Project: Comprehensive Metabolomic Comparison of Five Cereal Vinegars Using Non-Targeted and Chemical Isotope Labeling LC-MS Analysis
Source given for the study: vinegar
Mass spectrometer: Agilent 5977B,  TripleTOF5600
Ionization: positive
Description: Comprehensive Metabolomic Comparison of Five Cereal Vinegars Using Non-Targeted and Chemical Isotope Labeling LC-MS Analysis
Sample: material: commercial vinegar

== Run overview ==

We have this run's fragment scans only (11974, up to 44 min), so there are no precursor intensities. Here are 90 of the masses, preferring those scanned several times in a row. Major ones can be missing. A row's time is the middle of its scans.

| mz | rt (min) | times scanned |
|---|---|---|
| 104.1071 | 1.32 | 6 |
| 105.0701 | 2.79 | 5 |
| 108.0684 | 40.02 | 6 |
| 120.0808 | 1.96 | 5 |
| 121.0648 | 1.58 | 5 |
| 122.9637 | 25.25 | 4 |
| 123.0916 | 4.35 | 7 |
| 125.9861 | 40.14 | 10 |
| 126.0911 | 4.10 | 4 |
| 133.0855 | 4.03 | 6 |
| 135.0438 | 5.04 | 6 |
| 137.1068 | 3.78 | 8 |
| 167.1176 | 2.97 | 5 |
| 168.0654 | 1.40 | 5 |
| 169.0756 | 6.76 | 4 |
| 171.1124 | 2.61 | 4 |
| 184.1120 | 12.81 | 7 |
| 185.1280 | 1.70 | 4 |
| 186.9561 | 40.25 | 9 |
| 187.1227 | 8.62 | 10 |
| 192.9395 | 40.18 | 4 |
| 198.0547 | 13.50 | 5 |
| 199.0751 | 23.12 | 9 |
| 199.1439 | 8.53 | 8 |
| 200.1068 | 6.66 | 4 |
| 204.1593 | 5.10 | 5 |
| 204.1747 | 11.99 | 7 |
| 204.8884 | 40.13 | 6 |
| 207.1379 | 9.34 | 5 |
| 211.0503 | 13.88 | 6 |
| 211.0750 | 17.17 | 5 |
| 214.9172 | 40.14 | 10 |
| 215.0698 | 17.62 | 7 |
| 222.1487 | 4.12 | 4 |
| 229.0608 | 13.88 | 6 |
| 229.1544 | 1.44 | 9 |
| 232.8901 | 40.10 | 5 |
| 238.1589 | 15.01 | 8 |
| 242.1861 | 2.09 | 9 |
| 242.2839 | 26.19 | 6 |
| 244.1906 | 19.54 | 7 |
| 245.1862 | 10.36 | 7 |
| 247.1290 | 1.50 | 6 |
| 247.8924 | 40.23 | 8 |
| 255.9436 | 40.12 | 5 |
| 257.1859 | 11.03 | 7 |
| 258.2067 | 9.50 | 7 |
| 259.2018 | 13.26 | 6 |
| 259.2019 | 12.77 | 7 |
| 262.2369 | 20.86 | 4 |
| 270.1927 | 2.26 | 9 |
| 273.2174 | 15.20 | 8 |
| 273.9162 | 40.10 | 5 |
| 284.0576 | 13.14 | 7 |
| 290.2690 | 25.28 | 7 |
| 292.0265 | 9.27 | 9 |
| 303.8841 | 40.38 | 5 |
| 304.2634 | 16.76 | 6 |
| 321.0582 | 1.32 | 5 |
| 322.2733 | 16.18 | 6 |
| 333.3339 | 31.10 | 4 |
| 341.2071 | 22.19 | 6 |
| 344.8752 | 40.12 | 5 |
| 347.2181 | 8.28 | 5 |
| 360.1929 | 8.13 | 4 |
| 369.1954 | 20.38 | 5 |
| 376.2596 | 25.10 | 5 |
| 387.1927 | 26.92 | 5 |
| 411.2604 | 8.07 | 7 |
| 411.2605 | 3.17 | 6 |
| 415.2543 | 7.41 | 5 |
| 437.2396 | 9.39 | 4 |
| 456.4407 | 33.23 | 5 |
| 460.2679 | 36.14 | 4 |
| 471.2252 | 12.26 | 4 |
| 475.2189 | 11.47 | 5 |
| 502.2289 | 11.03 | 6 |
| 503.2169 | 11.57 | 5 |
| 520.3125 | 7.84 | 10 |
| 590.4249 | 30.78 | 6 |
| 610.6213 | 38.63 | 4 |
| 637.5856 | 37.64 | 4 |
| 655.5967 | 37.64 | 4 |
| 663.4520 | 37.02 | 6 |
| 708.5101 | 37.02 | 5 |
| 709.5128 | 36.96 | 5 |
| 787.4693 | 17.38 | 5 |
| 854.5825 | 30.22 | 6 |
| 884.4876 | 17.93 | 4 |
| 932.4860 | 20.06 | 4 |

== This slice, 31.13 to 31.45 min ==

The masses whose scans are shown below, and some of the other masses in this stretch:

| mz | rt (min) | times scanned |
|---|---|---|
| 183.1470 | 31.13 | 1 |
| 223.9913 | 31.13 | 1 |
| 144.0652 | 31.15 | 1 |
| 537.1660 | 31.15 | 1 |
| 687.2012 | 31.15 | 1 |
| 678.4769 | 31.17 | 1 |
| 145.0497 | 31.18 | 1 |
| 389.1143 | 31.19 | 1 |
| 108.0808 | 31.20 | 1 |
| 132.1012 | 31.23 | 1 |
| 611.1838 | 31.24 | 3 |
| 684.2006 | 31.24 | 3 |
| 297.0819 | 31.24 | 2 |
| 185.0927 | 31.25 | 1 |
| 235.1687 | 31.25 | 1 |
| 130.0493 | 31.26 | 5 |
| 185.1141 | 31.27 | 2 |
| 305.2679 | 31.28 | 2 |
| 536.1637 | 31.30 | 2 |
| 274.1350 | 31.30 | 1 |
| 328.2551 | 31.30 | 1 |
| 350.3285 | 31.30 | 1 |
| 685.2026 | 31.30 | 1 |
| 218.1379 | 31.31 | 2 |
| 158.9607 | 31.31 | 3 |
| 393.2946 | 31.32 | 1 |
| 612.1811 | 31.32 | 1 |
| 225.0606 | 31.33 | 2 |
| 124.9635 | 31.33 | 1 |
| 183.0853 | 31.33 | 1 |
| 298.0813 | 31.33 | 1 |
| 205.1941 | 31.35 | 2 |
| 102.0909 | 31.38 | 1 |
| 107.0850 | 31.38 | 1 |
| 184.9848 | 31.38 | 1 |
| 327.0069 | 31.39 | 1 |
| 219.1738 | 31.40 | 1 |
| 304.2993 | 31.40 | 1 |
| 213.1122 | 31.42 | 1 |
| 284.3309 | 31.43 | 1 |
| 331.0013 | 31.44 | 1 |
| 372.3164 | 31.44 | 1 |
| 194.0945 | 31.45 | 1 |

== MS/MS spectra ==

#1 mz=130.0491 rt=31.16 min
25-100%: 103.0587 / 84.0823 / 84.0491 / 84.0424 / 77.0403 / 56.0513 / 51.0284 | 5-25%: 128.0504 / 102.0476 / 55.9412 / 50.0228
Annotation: The ion is C5H8NO3+. Some main peaks are unassigned, so the spectrum may be mixed.

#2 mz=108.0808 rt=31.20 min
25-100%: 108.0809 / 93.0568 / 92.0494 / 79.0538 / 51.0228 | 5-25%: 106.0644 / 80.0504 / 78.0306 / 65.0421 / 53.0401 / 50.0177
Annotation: Likely formula C7H9N ([M+H]+, ion C7H10N+). Estimated probability 0.89.
Annotated peaks: 51.0228: C4H3+; 79.0538: C6H7+; 80.0504: C5H6N+; 92.0494: C6H6N+; 93.0568: C6H7N+•; 108.0809: C7H10N+ precursor

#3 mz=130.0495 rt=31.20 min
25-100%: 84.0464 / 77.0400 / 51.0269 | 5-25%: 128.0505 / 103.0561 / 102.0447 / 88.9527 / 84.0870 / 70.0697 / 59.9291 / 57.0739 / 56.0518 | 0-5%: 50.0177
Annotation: The ion is C5H8NO3+.

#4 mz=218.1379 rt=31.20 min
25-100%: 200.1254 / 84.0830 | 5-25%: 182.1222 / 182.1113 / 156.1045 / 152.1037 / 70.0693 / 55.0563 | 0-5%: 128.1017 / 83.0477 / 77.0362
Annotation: Tentative composition C10H20NO4+. This spectrum alone may not be enough to confirm it.

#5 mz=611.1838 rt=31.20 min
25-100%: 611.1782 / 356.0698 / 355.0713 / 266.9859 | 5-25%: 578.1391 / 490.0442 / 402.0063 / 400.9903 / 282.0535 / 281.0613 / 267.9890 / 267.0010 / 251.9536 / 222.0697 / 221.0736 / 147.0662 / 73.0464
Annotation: Reads as siloxane background ion. A better scan would help confirm this. Estimated probability 0.93.

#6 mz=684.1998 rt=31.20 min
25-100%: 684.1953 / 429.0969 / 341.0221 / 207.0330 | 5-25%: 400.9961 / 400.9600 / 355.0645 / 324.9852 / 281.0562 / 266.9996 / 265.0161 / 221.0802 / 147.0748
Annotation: Reads as siloxane background ion. Estimated probability 0.95.

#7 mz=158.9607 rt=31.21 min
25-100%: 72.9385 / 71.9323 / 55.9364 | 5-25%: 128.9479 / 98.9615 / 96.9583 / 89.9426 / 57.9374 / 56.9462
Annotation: Reads as inorganic or metal-containing ion. Estimated probability 0.80.

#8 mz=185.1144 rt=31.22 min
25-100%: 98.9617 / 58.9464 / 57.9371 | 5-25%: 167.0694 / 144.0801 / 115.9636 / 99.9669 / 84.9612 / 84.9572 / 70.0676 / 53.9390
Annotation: Reads as inorganic or metal-containing ion. Estimated probability 0.80.

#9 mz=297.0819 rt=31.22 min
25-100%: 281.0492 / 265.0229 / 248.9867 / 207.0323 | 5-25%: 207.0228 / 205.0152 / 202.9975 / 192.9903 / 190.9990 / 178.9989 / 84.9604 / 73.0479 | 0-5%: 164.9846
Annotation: Reads as siloxane background ion. Estimated probability 0.95.

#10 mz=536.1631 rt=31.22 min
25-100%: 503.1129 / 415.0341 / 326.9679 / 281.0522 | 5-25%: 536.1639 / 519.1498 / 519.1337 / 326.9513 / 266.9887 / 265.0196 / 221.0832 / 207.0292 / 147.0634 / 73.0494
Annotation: Reads as siloxane background ion. Estimated probability 0.95.

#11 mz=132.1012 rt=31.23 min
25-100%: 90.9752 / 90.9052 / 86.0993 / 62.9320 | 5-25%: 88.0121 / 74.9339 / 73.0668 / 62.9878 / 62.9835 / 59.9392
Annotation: Tentative composition C6H14NO2+. Some main peaks are unassigned, so the spectrum may be mixed.

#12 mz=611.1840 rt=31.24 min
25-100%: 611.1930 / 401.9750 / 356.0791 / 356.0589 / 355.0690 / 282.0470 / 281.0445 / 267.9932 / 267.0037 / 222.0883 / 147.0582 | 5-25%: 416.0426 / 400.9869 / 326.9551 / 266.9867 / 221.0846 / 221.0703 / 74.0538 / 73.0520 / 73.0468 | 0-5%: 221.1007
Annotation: Reads as siloxane background ion. A better scan would help confirm this. Estimated probability 0.93.

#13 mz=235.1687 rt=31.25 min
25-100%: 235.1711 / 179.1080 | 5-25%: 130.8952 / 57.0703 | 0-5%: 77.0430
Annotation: Likely formula C15H22O2 ([M+H]+, ion C15H23O2+). Estimated probability 0.89.
Candidates for C15H22O2 [M+H]+, with the chance of each: CCc1ccc(C(=O)OC(CC)C(C)C)cc1: 0.28; 3,5-Ditert-butyl-4-hydroxybenzaldehyde, CC(C)(C)c1cc(C=O)cc(C(C)(C)C)c1O: 0.13; other: 0.59
Annotated peaks: 57.0703: C4H9+; 179.1080: C11H15O2+; 235.1711: C15H23O2+ precursor

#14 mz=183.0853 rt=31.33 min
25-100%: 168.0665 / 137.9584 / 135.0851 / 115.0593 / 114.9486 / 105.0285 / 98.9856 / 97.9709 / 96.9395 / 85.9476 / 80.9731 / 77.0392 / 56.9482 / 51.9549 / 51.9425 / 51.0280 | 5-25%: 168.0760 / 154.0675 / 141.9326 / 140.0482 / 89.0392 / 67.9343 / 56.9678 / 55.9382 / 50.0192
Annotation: By mass alone: 77.0392 C6H5+.

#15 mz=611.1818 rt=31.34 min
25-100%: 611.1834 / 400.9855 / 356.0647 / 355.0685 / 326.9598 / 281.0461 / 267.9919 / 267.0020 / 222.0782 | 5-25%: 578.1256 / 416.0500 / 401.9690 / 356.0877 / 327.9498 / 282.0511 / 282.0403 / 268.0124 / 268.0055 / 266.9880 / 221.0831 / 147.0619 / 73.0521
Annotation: Reads as siloxane background ion. Estimated probability 0.95.

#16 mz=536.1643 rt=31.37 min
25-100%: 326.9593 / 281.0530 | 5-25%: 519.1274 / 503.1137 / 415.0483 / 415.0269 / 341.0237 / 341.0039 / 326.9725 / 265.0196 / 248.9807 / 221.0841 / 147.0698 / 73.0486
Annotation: Reads as siloxane background ion. Estimated probability 0.95.

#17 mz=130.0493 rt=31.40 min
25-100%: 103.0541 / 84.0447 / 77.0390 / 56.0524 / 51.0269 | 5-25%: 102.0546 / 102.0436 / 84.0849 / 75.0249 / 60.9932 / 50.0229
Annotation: The ion is C5H8NO3+.

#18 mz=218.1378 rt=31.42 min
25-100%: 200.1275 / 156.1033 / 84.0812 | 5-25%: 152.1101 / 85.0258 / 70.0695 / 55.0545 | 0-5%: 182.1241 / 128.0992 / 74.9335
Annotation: Tentative composition C10H20NO4+. This spectrum alone may not be enough to confirm it. Estimated probability 0.74.
Annotated peaks: 55.0545: C4H7+; 84.0812: C5H10N+; 156.1033: C8H14NO2+; 200.1275: C10H18NO3+

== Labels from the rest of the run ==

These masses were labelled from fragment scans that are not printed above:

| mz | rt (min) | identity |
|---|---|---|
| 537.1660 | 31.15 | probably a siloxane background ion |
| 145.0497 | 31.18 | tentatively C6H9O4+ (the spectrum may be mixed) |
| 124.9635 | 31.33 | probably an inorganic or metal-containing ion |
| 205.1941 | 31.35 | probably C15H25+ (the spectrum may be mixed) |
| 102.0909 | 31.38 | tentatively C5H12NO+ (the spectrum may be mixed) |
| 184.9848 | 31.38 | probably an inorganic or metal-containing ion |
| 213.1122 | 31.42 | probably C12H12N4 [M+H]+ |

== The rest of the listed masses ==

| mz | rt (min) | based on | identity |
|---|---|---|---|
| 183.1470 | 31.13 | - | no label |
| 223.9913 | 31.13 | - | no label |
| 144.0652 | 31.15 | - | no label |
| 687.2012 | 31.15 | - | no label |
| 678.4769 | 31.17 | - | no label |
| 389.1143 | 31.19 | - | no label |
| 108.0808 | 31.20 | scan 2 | probably C7H9N [M+H]+ |
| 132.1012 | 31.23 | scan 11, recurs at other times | tentatively C6H14NO2+ (the spectrum may be mixed) (perhaps background, or a peak's tail) |
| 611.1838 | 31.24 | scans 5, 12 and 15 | probably a siloxane background ion |
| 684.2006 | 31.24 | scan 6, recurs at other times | probably a siloxane background ion (perhaps background, or a peak's tail) |
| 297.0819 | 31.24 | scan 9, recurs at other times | probably a siloxane background ion (perhaps background, or a peak's tail) |
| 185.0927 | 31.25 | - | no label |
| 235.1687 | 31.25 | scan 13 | probably C15H22O2 [M+H]+ |
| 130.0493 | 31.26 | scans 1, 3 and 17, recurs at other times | probably C5H8NO3+ (the spectrum may be mixed) (perhaps background, or a peak's tail) |
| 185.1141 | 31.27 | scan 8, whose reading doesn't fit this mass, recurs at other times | no label (perhaps background, or a peak's tail) |
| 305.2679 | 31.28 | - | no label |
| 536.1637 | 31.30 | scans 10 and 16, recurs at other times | probably a siloxane background ion (perhaps background, or a peak's tail) |
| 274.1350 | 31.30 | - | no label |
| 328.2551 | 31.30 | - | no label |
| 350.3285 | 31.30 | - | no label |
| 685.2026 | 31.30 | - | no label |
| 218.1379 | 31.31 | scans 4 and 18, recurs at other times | tentatively C10H20NO4+ (perhaps background, or a peak's tail) |
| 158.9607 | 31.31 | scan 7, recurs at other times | probably an inorganic or metal-containing ion (perhaps background, or a peak's tail) |
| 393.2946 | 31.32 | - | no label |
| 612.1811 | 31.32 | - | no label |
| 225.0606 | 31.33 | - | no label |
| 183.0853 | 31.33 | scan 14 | no label |
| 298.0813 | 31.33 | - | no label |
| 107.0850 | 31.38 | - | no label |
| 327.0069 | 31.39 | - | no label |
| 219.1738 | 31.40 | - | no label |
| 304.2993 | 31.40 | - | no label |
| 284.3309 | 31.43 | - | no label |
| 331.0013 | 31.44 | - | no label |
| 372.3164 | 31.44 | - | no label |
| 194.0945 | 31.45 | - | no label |